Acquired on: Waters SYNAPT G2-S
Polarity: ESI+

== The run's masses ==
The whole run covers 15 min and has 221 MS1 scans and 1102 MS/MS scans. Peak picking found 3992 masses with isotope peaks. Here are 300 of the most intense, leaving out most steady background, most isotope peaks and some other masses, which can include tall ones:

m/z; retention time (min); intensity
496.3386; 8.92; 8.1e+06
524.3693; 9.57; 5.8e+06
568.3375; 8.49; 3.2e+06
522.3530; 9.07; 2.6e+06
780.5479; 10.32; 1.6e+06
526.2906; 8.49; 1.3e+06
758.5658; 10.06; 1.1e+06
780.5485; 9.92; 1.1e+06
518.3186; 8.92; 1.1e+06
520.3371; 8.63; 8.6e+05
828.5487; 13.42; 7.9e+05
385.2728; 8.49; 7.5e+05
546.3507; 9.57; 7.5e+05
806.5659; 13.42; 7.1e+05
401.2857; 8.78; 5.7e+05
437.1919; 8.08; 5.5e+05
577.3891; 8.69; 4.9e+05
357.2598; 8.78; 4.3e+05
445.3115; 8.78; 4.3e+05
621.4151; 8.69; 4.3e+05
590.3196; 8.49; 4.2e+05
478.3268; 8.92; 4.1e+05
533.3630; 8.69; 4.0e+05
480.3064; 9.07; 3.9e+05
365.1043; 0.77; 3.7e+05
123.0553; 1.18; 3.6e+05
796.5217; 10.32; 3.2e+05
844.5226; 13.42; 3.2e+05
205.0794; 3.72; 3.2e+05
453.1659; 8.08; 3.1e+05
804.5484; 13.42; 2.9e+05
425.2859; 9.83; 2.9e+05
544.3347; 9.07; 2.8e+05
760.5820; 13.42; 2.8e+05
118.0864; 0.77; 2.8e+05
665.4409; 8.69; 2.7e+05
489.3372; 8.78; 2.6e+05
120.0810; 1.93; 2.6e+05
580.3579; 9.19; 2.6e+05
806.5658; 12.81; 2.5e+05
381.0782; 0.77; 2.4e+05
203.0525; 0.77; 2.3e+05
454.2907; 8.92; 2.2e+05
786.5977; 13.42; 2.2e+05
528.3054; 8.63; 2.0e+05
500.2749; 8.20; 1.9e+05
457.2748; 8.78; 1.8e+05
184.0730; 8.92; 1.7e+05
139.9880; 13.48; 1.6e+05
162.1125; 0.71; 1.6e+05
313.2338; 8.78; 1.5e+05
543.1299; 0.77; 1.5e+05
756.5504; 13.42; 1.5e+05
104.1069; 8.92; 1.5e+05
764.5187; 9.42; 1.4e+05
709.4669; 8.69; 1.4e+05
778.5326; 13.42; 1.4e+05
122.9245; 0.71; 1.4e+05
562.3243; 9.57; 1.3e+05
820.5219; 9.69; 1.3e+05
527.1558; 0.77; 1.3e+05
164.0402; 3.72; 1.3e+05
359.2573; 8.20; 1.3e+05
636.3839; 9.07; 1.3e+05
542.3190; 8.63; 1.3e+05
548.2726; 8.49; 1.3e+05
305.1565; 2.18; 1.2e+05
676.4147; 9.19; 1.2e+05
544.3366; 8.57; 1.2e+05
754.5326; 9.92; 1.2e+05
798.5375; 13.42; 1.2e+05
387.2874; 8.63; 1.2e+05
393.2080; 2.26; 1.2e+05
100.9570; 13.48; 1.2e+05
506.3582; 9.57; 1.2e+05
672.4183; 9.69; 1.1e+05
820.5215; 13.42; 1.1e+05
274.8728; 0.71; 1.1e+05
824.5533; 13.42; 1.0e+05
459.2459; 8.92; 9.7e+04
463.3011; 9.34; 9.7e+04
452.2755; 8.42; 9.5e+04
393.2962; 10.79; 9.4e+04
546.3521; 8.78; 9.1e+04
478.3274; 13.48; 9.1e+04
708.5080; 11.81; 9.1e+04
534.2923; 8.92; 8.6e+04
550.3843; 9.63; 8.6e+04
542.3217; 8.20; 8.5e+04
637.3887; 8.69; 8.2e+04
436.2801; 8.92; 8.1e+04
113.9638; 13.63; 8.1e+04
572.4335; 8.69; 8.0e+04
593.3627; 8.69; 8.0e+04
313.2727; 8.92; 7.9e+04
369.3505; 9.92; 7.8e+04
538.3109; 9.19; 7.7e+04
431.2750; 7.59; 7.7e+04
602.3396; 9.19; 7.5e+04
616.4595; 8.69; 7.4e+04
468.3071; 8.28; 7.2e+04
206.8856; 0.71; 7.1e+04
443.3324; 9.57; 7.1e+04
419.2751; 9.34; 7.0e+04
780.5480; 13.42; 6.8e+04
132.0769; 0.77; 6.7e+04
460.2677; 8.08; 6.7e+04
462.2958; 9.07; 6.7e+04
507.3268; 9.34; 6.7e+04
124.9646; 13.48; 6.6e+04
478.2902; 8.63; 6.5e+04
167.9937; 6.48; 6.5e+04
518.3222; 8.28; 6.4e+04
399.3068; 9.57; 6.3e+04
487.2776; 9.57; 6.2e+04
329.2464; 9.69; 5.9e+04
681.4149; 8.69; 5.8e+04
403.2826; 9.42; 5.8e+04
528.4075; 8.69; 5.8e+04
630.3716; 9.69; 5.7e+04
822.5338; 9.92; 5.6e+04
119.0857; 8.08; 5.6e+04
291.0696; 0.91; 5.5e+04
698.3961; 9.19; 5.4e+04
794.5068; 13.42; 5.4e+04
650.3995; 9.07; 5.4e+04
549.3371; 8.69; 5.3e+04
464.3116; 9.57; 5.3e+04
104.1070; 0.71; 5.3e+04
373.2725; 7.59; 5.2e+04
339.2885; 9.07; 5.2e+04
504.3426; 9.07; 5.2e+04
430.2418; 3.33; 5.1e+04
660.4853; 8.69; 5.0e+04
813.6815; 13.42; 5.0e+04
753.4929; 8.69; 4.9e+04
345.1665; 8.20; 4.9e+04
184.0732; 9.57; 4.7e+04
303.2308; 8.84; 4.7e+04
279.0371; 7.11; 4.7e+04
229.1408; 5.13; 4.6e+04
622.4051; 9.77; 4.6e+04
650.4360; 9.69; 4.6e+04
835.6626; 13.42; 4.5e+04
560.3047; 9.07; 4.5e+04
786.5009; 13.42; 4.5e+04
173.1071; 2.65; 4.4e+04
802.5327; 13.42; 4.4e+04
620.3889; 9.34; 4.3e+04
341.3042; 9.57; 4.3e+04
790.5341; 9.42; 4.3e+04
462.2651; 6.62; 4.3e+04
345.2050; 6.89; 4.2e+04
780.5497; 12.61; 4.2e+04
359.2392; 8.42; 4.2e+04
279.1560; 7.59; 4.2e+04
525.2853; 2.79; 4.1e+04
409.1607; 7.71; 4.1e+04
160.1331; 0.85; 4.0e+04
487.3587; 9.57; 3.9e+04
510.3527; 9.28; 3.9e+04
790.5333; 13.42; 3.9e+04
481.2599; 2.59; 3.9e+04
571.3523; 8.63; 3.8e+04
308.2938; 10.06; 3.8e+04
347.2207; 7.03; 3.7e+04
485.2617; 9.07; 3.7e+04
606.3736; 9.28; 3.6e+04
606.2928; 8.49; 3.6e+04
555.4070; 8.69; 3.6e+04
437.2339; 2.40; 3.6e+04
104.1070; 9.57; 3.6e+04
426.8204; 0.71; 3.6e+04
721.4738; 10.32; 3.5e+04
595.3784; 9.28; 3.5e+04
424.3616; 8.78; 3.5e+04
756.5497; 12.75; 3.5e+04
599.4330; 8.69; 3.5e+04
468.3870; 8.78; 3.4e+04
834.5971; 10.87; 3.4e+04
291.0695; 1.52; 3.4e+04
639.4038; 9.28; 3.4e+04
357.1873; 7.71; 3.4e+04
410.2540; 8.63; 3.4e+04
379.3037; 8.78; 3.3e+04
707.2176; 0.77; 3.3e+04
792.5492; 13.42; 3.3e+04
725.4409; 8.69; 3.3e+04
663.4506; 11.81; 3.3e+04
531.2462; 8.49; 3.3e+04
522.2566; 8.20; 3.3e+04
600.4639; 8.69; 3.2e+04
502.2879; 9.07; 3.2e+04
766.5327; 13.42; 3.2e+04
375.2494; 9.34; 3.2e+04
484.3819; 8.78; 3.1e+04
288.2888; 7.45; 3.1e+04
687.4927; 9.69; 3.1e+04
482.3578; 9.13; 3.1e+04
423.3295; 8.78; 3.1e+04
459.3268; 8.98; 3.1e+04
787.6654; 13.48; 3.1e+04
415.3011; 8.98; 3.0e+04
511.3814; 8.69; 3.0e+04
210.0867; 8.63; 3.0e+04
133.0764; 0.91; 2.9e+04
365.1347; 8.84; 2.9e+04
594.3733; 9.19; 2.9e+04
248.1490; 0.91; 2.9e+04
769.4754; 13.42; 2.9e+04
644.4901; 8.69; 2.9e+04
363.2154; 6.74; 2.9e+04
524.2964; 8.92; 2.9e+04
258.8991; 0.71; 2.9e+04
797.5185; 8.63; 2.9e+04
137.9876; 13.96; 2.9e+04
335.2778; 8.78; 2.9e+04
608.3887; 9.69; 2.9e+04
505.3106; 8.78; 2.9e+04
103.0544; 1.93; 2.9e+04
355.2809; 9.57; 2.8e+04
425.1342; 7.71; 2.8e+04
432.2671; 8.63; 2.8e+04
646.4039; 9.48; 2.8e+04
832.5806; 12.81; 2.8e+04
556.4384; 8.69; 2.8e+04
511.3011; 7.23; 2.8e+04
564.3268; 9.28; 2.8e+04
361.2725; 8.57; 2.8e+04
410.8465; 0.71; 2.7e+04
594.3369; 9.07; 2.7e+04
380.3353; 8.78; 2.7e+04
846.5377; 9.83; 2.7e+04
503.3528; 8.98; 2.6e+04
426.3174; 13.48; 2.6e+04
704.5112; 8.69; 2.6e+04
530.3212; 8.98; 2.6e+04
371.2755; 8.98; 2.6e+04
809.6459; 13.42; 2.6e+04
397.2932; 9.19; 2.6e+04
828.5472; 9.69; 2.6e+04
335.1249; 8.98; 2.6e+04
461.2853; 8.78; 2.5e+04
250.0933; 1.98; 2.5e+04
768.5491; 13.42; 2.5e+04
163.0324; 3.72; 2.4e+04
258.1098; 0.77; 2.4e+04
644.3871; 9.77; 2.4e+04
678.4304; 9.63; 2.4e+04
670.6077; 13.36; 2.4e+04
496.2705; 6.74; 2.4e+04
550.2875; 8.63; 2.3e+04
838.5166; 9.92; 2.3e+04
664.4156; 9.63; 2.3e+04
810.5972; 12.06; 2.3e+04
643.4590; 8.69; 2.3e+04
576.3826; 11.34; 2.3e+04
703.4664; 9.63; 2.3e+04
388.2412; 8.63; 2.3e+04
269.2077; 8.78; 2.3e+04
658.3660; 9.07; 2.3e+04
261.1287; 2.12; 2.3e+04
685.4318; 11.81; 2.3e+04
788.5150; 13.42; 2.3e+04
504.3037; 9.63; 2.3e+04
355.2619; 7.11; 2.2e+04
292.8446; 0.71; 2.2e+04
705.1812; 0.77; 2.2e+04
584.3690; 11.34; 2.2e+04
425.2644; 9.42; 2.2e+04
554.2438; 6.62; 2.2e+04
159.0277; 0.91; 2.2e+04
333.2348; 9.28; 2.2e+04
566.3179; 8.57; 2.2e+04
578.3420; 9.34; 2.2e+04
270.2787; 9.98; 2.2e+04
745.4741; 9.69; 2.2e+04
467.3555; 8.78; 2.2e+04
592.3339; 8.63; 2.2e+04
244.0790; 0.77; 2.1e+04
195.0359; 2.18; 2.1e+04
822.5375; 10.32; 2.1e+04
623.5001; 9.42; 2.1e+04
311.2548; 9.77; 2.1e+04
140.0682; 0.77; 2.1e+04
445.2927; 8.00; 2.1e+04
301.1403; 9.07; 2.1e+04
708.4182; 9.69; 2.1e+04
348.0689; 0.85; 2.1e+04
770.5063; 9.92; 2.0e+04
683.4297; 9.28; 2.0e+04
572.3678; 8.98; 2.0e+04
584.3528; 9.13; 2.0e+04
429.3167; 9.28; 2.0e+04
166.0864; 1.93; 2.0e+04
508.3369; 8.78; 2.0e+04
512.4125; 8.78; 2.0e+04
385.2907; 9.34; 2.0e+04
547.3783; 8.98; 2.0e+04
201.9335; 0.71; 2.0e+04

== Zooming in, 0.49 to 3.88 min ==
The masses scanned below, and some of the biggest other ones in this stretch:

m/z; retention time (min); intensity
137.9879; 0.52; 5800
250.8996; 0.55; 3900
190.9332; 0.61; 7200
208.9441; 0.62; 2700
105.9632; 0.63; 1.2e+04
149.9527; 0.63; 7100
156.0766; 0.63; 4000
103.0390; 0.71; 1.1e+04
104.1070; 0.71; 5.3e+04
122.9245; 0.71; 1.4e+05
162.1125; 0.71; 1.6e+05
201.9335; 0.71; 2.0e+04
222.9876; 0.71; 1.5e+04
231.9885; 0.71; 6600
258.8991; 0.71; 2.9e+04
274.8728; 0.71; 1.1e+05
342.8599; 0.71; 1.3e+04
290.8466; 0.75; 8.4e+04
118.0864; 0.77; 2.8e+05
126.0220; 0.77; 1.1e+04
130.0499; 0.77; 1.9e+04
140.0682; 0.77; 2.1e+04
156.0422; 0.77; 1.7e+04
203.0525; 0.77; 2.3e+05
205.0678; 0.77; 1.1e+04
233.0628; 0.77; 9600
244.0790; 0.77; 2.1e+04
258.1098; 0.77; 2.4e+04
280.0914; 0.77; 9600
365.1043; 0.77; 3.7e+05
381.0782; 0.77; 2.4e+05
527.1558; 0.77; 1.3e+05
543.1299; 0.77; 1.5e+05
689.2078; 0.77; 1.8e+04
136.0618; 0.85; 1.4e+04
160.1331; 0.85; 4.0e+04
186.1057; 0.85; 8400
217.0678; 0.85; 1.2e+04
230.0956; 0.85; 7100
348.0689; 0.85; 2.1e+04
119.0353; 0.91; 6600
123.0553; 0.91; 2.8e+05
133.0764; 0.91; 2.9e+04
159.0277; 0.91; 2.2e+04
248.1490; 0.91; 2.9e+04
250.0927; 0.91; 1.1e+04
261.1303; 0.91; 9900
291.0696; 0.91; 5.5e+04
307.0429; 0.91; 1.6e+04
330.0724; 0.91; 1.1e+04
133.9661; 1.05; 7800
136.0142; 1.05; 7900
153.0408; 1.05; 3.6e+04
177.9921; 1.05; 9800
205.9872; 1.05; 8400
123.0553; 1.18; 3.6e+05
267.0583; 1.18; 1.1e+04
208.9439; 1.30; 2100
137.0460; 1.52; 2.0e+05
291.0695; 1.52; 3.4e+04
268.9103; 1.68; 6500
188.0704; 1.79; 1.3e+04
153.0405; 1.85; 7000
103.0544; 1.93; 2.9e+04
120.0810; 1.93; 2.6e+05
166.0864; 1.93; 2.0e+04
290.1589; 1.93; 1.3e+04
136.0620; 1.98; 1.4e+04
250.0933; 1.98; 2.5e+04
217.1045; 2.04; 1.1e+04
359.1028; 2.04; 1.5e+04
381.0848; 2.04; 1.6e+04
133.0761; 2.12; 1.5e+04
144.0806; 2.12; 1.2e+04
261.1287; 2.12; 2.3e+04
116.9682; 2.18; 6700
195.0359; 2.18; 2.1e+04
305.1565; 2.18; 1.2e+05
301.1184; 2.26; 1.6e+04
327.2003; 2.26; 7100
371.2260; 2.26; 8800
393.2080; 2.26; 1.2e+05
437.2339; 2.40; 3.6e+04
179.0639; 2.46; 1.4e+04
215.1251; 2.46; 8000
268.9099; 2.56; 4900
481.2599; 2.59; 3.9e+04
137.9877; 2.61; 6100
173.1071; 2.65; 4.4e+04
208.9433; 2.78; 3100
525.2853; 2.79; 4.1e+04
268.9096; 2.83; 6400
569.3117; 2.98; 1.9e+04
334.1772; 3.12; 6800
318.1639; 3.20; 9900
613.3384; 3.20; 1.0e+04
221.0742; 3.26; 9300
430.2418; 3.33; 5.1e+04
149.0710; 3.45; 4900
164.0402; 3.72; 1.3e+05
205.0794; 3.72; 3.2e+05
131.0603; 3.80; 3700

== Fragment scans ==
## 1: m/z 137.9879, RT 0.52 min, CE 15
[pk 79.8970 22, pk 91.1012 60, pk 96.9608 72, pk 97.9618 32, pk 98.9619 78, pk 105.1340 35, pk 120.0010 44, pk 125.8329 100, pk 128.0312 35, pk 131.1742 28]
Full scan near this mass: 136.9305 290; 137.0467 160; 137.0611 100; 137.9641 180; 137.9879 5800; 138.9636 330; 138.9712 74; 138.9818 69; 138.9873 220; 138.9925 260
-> Reads as inorganic or metal-containing ion. This scan alone may not settle the call.

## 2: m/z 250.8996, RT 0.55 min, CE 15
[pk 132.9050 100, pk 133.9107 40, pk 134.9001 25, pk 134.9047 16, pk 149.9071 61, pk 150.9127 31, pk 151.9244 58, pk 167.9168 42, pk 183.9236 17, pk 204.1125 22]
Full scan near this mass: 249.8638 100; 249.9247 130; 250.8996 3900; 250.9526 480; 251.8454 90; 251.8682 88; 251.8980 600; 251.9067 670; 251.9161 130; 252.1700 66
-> Reads as inorganic or metal-containing ion. This scan alone may not settle the call.

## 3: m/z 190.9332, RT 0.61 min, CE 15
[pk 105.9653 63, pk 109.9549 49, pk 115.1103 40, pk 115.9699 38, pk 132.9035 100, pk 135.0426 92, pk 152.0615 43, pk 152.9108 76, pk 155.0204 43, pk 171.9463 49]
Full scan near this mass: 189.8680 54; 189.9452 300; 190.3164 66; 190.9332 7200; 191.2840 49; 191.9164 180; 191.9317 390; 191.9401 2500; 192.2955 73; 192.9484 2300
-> Reads as inorganic or metal-containing ion. This scan alone may not settle the call.

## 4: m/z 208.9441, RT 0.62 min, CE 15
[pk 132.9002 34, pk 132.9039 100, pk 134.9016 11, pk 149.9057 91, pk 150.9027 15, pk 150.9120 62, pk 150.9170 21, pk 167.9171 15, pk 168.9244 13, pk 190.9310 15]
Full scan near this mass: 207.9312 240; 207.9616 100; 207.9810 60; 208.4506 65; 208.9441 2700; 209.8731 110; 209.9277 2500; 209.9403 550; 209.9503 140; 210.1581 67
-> Reads as inorganic or metal-containing ion.

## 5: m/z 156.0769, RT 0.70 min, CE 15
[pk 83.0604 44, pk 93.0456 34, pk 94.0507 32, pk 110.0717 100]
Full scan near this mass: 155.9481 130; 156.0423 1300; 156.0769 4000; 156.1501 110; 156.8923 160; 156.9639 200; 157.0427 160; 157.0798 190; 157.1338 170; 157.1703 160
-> Likely formula C6H9N3O2 ([M+H]+, ion C6H10N3O2+).
Structure candidates for C6H9N3O2 [M+H]+, most likely first:
0.44 histidine, NC(Cc1c[nH]cn1)C(=O)O
0.56 not listed
Fragment ions:
110.0717: C5H8N3+ loss of CH2O2
93.0456: C5H5N2+ loss of CH5NO2
83.0604: C4H7N2+ loss of C2H3NO2

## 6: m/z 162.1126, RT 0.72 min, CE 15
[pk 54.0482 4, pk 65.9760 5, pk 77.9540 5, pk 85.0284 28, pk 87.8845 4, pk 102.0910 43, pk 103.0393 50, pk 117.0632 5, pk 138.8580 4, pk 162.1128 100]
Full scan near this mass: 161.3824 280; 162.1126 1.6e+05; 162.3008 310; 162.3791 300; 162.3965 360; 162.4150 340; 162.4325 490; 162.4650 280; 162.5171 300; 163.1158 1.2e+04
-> Best ion formula, uncertain: C7H16NO3+.
Fragment ions:
162.1128: C7H16NO3+ (precursor)
103.0393: C4H7O3+ loss of C3H9N
102.0910: C5H12NO+ loss of C2H4O2
85.0284: C4H5O2+

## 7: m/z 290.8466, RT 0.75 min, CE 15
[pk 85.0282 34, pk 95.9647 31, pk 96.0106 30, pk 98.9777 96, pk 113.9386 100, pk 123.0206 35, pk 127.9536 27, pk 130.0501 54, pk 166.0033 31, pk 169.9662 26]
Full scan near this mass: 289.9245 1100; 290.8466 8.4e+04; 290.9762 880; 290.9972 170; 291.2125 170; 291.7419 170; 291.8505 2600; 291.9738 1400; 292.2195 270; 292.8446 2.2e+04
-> No annotation.

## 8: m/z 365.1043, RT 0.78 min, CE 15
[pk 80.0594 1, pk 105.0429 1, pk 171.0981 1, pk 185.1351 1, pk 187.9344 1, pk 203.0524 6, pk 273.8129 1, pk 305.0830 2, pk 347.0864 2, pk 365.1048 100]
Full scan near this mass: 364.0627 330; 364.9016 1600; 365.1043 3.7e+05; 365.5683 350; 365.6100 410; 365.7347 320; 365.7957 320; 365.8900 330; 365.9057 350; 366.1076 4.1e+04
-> Ion formula C12H22NaO11+; adduct and structure open.

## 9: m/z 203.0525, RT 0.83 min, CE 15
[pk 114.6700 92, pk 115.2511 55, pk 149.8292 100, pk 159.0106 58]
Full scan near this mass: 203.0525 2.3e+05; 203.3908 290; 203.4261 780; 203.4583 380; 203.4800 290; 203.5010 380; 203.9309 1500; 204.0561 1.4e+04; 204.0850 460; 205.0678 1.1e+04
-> Elutes with scan 8, whose fragments include this mass, so it may be a piece formed before the scan. Going by this scan only: Ion formula C6H12NaO6+; adduct and structure open. Possibly formed in the source. Much of the strong signal is not assigned to this ion.

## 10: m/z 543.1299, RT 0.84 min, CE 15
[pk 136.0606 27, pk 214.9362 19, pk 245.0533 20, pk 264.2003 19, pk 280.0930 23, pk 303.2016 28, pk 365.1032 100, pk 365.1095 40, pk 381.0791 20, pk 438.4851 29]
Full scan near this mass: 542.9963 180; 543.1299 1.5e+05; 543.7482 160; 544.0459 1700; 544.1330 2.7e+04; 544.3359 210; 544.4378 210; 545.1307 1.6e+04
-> Best ion formula, uncertain: C21H28NaO15+. The call may need more than this one scan.

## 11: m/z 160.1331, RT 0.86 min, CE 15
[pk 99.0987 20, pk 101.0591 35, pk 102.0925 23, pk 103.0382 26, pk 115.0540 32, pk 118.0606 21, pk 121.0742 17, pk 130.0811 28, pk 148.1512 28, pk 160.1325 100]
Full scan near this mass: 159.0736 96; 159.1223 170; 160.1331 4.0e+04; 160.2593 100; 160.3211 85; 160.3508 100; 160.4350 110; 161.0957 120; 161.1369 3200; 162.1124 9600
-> Best ion formula, uncertain: C8H18NO2+. The call may need more than this one scan.

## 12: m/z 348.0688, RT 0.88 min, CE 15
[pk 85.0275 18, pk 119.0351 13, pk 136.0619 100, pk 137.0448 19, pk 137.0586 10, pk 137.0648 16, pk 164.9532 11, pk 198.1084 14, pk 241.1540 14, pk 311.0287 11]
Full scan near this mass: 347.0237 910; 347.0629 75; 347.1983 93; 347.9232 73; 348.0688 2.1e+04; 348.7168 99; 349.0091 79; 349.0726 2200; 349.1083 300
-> Likely formula C10H14N5O7P ([M+H]+, ion C10H15N5O7P+).
Structure candidates for C10H14N5O7P [M+H]+, most likely first:
0.07 3'-AMP, Nc1ncnc2c1ncn2C1OC(CO)C(OP(=O)(O)O)C1O
0.05 2'-Adenylic acid, Nc1ncnc2c1ncn2C1OC(CO)C(O)C1OP(=O)(O)O
0.88 not listed
Fragment ions:
136.0619: C5H6N5+
119.0351: C5H3N4+

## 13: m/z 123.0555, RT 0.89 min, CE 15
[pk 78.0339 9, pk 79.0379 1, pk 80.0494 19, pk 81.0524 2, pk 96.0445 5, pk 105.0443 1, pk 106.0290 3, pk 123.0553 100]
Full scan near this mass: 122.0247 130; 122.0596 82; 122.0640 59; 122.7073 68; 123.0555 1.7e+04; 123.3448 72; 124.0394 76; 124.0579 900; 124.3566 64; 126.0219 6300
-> C6H6N2O, seen as [M+H]+; assigned to Nicotinamide, NC(=O)c1cccnc1. Class: Pyridines and derivatives.
Structure candidates for C6H6N2O [M+H]+, most likely first:
0.91 Nicotinamide, NC(=O)c1cccnc1
0.09 not listed
Fragment ions:
123.0553: C6H7N2O+ (precursor)
106.0290: C6H4NO+ loss of NH3
105.0443: C6H5N2+ loss of H2O
96.0445: C5H6NO+ loss of HCN
80.0494: C5H6N+ loss of HNCO
78.0339: C5H4N+ loss of CH3NO

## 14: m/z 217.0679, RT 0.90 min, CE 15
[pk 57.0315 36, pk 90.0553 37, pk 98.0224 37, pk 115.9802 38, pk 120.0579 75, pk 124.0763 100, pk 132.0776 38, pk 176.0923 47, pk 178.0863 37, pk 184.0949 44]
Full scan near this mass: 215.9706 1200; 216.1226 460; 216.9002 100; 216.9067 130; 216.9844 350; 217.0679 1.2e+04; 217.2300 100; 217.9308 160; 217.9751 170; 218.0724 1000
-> Unassigned.

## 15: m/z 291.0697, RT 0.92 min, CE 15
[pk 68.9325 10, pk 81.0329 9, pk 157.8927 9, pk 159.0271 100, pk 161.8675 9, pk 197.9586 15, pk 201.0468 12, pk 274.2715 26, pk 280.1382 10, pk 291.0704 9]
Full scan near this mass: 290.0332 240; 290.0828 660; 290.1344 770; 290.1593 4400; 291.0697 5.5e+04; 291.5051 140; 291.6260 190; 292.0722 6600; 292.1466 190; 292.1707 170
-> [M+Na]+ of C10H12N4O5, probably Inosine, O=c1nc[nH]c2c1ncn2C1OC(CO)C(O)C1O. This scan alone may not settle the call.
Structure candidates for C10H12N4O5 [M+Na]+, most likely first:
0.86 Inosine, O=c1nc[nH]c2c1ncn2C1OC(CO)C(O)C1O
0.14 not listed
Fragment ions:
291.0704: C10H12N4NaO5+ (precursor)
81.0329: C5H5O+

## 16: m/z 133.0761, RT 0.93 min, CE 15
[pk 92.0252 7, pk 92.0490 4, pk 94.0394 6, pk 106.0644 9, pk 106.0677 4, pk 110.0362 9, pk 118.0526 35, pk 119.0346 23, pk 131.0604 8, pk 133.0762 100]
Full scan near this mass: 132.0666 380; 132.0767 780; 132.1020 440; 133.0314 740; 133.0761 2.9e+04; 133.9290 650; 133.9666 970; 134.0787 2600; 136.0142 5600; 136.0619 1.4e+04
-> Ion formula C8H9N2+; adduct and structure open. This scan alone may not settle the call.

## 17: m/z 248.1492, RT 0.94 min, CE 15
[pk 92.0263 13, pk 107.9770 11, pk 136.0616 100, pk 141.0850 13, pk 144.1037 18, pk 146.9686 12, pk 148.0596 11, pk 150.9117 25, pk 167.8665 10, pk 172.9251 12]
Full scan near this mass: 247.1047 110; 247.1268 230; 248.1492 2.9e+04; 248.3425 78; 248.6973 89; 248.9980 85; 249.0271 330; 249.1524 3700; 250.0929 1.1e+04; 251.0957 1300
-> Probably CAR 4:0;O, C11H21NO5, as [M+H]+. This scan alone may not settle the call.
Fragment ions:
148.0596: C5H10NO4+
136.0616: C4H10NO4+
92.0263: C6H4O+•

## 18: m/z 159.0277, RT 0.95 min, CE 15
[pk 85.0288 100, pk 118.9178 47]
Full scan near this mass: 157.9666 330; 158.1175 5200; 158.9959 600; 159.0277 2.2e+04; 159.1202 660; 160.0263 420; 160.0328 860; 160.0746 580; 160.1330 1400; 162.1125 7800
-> Comes out with scan 15, whose fragments include this mass, so it may be a piece broken off in the ion source. From this scan alone: Ion formula C5H4N4NaO+; adduct and structure open. This ion alone may not settle the call.

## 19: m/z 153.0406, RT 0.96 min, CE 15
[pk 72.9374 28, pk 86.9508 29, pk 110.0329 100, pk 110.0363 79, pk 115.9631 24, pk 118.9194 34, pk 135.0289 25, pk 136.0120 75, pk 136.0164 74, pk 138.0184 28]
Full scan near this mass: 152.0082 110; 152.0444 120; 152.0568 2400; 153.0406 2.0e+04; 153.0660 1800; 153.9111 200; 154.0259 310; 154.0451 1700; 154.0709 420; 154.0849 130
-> Likely formula C5H4N4O2 ([M+H]+, ion C5H5N4O2+).

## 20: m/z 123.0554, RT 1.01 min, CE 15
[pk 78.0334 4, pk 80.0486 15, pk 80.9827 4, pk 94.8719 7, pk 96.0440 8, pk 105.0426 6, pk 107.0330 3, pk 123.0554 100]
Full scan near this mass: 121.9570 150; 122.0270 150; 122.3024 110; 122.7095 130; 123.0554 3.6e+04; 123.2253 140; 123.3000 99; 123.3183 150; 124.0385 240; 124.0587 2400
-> [M+H]+ of C6H6N2O; best candidate, uncertain: Nicotinamide, NC(=O)c1cccnc1.
Structure candidates for C6H6N2O [M+H]+, most likely first:
0.51 Nicotinamide, NC(=O)c1cccnc1
0.25 Isonicotinamide, NC(=O)c1ccncc1
0.24 not listed
Fragment ions:
123.0554: C6H7N2O+ (precursor)
96.0440: C5H6NO+ loss of HCN
80.0486: C5H6N+ loss of HNCO
78.0334: C5H4N+ loss of CH3NO

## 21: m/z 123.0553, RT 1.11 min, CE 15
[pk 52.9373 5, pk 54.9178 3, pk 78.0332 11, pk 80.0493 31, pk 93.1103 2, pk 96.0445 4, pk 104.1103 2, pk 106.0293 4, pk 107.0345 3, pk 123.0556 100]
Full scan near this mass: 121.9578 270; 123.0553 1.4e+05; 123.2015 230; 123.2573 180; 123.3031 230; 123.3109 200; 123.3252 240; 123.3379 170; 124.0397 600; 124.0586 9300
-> [M+H]+ of C6H6N2O, probably Nicotinamide, NC(=O)c1cccnc1. Class: Pyridines and derivatives. This scan alone may not settle the call.
Structure candidates for C6H6N2O [M+H]+, most likely first:
0.85 Nicotinamide, NC(=O)c1cccnc1
0.15 not listed
Fragment ions:
123.0556: C6H7N2O+ (precursor)
106.0293: C6H4NO+ loss of NH3
96.0445: C5H6NO+ loss of HCN
80.0493: C5H6N+ loss of HNCO
78.0332: C5H4N+ loss of CH3NO

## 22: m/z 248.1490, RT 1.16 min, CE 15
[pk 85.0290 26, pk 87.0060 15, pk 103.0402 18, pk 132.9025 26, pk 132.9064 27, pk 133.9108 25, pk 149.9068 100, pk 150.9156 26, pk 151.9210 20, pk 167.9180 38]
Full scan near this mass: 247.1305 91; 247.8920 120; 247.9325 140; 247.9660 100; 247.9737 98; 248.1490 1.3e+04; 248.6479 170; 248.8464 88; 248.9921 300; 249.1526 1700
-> Best ion formula, uncertain: C11H22NO5+. This scan alone may not settle the call. Much of the strong signal is not assigned to this ion.

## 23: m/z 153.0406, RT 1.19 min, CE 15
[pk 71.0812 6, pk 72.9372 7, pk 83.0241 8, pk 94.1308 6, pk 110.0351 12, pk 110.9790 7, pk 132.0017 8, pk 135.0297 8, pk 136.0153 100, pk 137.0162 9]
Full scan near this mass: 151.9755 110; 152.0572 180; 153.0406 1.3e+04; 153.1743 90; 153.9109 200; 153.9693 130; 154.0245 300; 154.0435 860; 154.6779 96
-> Likely formula C5H4N4O2 ([M+H]+, ion C5H5N4O2+).
Structure candidates for C5H4N4O2 [M+H]+, most likely first:
0.34 Oxypurinol, O=c1nc2[nH][nH]cc-2c(=O)[nH]1
0.04 3-hydroxy-7H-purin-6-one, O=c1ncn(O)c2nc[nH]c12
0.62 not listed
Fragment ions:
135.0297: C5H3N4O+ loss of H2O
110.0351: C4H4N3O+ loss of HNCO
83.0241: C3H3N2O+ loss of C2H2N2O

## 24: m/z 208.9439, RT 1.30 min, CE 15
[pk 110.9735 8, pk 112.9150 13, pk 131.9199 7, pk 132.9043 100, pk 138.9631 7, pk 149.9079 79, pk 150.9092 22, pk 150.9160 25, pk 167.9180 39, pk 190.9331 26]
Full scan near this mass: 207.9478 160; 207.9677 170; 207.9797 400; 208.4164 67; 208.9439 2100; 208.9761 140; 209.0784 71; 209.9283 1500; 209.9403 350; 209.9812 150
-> Reads as inorganic or metal-containing ion.

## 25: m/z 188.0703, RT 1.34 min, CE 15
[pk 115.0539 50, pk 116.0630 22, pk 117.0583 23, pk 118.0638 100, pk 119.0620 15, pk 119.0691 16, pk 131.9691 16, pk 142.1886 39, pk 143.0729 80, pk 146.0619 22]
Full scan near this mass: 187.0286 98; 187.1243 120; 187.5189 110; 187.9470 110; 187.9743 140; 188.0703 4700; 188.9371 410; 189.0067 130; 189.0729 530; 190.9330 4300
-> Ion formula C11H10NO2+; adduct and structure open.

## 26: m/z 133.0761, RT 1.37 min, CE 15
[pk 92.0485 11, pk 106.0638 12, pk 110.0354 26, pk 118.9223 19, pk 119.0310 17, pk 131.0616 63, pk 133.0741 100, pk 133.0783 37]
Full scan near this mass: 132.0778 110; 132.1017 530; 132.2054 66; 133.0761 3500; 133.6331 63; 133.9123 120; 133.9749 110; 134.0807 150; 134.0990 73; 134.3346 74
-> Best ion formula, uncertain: C8H9N2+. This scan alone may not settle the call.

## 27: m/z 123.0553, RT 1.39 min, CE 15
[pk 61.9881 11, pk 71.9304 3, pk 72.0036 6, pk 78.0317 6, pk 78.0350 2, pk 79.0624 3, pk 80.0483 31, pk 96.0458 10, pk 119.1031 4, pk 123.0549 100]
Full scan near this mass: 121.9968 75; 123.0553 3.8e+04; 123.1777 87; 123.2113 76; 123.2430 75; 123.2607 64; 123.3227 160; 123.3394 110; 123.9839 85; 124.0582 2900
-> Ion formula C6H7N2O+; adduct and structure open. This scan alone may not settle the call.

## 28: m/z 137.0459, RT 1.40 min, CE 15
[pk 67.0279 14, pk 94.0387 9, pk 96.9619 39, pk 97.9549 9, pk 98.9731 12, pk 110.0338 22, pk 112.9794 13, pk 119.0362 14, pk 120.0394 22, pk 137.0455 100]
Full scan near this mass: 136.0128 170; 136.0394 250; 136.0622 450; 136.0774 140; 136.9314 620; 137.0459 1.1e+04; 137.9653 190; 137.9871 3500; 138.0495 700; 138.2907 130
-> Ion formula C5H5N4O+; adduct and structure open. This scan alone may not settle the call.

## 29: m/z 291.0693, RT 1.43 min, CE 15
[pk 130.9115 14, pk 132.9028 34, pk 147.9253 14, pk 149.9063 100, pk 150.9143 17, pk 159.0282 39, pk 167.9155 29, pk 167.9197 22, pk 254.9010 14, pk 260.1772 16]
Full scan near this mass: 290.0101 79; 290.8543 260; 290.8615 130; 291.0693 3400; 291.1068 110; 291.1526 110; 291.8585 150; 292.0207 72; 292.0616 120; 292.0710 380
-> Best ion formula, uncertain: C10H12N4NaO5+. This ion alone may not settle the call. Much of the strong signal is not assigned to this ion.

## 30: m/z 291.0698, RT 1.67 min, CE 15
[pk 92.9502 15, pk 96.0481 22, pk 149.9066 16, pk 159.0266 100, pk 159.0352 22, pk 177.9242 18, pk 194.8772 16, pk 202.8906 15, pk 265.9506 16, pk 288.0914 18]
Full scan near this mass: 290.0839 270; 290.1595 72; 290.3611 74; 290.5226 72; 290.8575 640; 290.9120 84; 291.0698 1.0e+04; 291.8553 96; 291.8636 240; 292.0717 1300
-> Best ion formula, uncertain: C10H12N4NaO5+. This ion alone may not settle the call. Much of the strong signal is not assigned to this ion.

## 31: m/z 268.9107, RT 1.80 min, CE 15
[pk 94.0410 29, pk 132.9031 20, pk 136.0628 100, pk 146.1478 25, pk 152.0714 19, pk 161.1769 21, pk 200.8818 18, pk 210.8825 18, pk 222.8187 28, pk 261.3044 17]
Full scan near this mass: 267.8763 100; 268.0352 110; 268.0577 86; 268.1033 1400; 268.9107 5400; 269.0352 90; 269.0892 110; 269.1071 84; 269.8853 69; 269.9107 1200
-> Unassigned.

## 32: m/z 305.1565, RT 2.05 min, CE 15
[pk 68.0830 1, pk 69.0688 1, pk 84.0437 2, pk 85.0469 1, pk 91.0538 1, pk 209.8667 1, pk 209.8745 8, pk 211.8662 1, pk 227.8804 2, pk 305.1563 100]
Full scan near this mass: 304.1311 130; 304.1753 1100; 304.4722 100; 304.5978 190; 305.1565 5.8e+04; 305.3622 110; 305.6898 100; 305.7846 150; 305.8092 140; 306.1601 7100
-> No confident match or formula.

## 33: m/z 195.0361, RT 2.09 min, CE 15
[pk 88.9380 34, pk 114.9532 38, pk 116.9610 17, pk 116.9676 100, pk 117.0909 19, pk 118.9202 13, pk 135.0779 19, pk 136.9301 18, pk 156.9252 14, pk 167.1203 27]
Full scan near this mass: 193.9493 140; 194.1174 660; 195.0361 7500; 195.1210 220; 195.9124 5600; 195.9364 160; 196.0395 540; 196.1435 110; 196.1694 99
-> Reads as inorganic or metal-containing ion. This scan alone may not settle the call.

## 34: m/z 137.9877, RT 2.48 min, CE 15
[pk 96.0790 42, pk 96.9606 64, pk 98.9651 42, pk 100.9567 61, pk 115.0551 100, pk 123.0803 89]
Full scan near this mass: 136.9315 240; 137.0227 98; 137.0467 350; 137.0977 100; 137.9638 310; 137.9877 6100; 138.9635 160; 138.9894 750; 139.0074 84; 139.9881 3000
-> Reads as inorganic or metal-containing ion. This scan alone may not settle the call.

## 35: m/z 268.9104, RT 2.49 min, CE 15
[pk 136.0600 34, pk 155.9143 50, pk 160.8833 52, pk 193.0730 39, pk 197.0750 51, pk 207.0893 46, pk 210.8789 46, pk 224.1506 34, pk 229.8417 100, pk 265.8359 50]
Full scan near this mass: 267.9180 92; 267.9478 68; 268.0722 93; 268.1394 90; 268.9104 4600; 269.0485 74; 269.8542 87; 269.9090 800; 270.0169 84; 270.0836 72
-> No confident match or formula.

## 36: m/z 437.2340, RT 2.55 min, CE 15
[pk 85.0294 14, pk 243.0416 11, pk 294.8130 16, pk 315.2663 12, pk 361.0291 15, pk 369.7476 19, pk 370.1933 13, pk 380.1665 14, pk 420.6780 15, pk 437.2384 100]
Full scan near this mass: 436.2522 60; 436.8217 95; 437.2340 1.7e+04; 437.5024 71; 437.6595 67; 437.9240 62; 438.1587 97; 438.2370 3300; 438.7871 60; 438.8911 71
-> Best ion formula, uncertain: C18H38NaO10+. This ion alone may not settle the call.

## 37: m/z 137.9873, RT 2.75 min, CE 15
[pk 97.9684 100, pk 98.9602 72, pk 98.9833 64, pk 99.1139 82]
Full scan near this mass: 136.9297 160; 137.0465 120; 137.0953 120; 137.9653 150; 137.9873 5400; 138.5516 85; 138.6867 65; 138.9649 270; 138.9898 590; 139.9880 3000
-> Reads as inorganic or metal-containing ion. This scan alone may not settle the call.

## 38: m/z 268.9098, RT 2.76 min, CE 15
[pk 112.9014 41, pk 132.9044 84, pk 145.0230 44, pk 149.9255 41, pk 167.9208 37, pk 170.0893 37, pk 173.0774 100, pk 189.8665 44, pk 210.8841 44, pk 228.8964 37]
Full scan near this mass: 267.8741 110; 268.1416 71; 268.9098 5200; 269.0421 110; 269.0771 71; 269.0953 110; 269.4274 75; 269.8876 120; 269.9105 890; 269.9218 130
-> Unknown.

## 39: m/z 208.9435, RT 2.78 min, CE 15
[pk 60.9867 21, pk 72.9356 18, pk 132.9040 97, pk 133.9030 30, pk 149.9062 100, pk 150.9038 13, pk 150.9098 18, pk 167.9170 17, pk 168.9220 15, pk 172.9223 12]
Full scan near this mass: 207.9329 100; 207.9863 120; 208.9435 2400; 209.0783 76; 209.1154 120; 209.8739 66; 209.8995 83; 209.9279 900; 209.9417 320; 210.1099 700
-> Reads as inorganic or metal-containing ion. This scan alone may not settle the call.

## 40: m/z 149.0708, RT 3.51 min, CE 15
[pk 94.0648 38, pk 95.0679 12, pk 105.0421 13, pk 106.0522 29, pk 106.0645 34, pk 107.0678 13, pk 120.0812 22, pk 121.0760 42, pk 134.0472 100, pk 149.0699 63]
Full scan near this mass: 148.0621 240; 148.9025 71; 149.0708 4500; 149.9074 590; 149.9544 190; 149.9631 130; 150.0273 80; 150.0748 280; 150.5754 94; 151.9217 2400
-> Likely formula C8H8N2O ([M+H]+, ion C8H9N2O+).
Structure candidates for C8H8N2O [M+H]+, most likely first:
0.50 5-methyl-1,3-dihydrobenzimidazol-2-one, Cc1ccc2[nH]c(=O)[nH]c2c1
0.09 4-methyl-1,3-dihydrobenzimidazol-2-one, Cc1cccc2[nH]c(=O)[nH]c12
0.41 not listed
Fragment ions:
149.0699: C8H9N2O+ (precursor)
134.0472: C7H6N2O+•
121.0760: C7H9N2+ loss of CO
106.0645: C7H8N+ loss of HNCO
106.0522: C6H6N2+•
94.0648: C6H8N+ loss of C2HNO

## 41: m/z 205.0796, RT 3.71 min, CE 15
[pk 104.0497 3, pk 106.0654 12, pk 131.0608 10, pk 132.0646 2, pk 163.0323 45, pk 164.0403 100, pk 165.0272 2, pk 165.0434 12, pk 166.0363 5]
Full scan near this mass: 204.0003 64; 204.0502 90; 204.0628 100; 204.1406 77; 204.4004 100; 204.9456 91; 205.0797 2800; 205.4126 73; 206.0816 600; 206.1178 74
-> Likely formula C11H12N2S ([M+H]+, ion C11H13N2S+).
Structure candidates for C11H12N2S [M+H]+, most likely first:
0.38 6-methyl-2-prop-2-enylsulfanyl-1H-benzimidazole, C=CCSc1nc2ccc(C)cc2[nH]1
0.04 4-methyl-2-prop-2-enylsulfanyl-1H-benzimidazole, C=CCSc1nc2c(C)cccc2[nH]1
0.58 not listed
Fragment ions:
164.0403: C8H8N2S+•
163.0323: C8H7N2S+ loss of C3H6
131.0608: C8H7N2+ loss of C3H6S
106.0654: C7H8N+ loss of C4H5NS

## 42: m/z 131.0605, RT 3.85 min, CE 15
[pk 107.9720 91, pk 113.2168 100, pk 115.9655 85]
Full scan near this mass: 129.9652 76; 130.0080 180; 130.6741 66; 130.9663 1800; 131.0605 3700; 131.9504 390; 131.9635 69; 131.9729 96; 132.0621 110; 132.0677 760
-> Best ion formula, uncertain: C8H7N2+. Possibly formed in the source. Much of the strong signal is not assigned to this ion.

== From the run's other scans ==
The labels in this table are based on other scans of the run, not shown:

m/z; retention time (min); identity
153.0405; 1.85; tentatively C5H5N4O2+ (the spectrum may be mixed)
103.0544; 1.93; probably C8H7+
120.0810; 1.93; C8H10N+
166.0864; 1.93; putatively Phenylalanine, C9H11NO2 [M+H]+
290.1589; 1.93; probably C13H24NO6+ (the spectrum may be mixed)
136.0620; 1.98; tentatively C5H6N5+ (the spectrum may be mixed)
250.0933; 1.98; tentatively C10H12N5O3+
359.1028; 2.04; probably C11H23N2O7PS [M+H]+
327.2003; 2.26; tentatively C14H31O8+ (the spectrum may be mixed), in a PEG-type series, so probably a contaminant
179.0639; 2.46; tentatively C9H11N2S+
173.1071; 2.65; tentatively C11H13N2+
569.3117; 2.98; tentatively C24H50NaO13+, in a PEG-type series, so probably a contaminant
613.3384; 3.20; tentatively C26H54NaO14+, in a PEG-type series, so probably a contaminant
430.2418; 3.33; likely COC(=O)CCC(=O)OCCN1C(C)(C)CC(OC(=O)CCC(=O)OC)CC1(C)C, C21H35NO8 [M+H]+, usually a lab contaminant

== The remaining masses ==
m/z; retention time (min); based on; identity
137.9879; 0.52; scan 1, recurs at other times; probably an inorganic or metal-containing ion (perhaps background, or a peak's tail)
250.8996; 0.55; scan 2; probably an inorganic or metal-containing ion
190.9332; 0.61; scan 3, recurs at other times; probably an inorganic or metal-containing ion (perhaps background, or a peak's tail)
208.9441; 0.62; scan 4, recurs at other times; probably an inorganic or metal-containing ion (perhaps background, or a peak's tail)
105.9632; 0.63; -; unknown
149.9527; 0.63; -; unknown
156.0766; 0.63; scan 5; probably C6H9N3O2 [M+H]+
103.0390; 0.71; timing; probably an in-source fragment of the molecule that gives 162.1125 (tentatively C7H16NO3+)
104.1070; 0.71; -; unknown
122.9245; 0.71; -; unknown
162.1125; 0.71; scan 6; tentatively C7H16NO3+
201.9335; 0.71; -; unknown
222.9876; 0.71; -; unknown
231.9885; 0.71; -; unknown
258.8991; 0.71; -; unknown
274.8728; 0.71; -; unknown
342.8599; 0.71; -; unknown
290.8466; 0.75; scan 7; unknown
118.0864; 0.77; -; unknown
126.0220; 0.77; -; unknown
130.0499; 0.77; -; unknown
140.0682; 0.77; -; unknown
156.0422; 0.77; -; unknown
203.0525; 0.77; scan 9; probably C6H12NaO6+ (the spectrum may be mixed)
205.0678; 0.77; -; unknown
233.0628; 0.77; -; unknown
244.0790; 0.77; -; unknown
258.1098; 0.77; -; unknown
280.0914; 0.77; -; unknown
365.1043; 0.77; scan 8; probably C12H22NaO11+
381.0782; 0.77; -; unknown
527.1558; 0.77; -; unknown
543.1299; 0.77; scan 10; tentatively C21H28NaO15+
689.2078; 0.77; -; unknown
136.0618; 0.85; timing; probably an in-source fragment of the molecule that gives 248.1490 (likely CAR 4:0;O)
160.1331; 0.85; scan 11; tentatively C8H18NO2+
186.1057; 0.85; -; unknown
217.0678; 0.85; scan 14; unknown
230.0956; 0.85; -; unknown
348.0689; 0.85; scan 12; probably C10H14N5O7P [M+H]+
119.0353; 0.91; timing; probably an in-source fragment of the molecule that gives 348.0689 (C10H14N5O7P)
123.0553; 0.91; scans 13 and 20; Nicotinamide, C6H6N2O [M+H]+
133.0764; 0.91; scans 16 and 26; probably C8H9N2+
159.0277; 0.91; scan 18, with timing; C5H4N4NaO+, probably an in-source fragment of the molecule that gives 291.0696 (likely Inosine)
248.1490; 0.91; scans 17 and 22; likely CAR 4:0;O, C11H21NO5 [M+H]+
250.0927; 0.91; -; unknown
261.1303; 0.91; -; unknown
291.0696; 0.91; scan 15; likely Inosine, C10H12N4O5 [M+Na]+
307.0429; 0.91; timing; probably [M+K]+ of the molecule that gives 291.0696 (likely Inosine)
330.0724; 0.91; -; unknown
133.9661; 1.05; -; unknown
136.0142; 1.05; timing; probably [M+H-NH3]+ of the molecule that gives 153.0408 (C5H4N4O2)
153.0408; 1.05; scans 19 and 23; probably C5H4N4O2 [M+H]+
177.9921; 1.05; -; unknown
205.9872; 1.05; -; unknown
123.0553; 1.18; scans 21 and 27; likely Nicotinamide, C6H6N2O [M+H]+
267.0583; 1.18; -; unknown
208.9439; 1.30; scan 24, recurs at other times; probably an inorganic or metal-containing ion (perhaps background, or a peak's tail)
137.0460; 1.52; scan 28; probably C5H5N4O+
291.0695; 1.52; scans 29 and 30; tentatively C10H12N4NaO5+ (the spectrum may be mixed)
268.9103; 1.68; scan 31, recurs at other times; unknown (perhaps background, or a peak's tail)
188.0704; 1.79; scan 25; probably C11H10NO2+
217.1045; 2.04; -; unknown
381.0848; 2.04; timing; probably [M+Na]+ of the molecule that gives 359.1028 (C11H23N2O7PS)
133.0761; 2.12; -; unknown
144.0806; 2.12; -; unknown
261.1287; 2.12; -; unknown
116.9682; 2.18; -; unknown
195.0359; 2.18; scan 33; probably an inorganic or metal-containing ion
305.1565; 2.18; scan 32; unknown
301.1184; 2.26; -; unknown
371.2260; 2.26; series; likely an ethoxylated polymer, one of a series with steps of C2H4O
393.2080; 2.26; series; likely an ethoxylated polymer, one of a series with steps of C2H4O
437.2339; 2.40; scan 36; tentatively C18H38NaO10+, in a PEG-type series, so probably a contaminant
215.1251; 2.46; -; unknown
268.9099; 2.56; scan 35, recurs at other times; unknown (perhaps background, or a peak's tail)
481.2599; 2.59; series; likely an ethoxylated polymer, one of a series with steps of C2H4O
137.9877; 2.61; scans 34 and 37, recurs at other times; probably an inorganic or metal-containing ion (perhaps background, or a peak's tail)
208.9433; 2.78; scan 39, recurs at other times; probably an inorganic or metal-containing ion (perhaps background, or a peak's tail)
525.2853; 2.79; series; likely an ethoxylated polymer, one of a series with steps of C2H4O
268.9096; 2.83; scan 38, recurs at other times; unknown (perhaps background, or a peak's tail)
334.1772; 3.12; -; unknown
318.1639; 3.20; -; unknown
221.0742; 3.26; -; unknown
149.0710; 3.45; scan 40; probably C8H8N2O [M+H]+
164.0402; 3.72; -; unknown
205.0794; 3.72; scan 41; probably C11H12N2S [M+H]+
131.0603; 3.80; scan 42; tentatively C8H7N2+ (the spectrum may be mixed)

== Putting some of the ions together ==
- At 0.85 min, 2 masses probably come from one molecule, C10H14N5O7P: 348.0689 [M+H]+ and 119.0353 fragment.
- At 0.91 min, 3 masses probably come from one molecule, likely Inosine (C10H12N4O5): 291.0696 [M+Na]+, 307.0429 [M+K]+ and 159.0277 fragment.
- At 0.91 min, 2 masses probably come from one molecule, likely CAR 4:0;O (C11H21NO5): 248.1490 [M+H]+ and 136.0618 fragment.
- At 1.05 min, 2 masses probably come from one molecule, C5H4N4O2: 153.0408 [M+H]+ and 136.0142 [M+H-NH3]+.
- At 2.04 min, 2 masses probably come from one molecule, C11H23N2O7PS: 359.1028 [M+H]+ and 381.0848 [M+Na]+.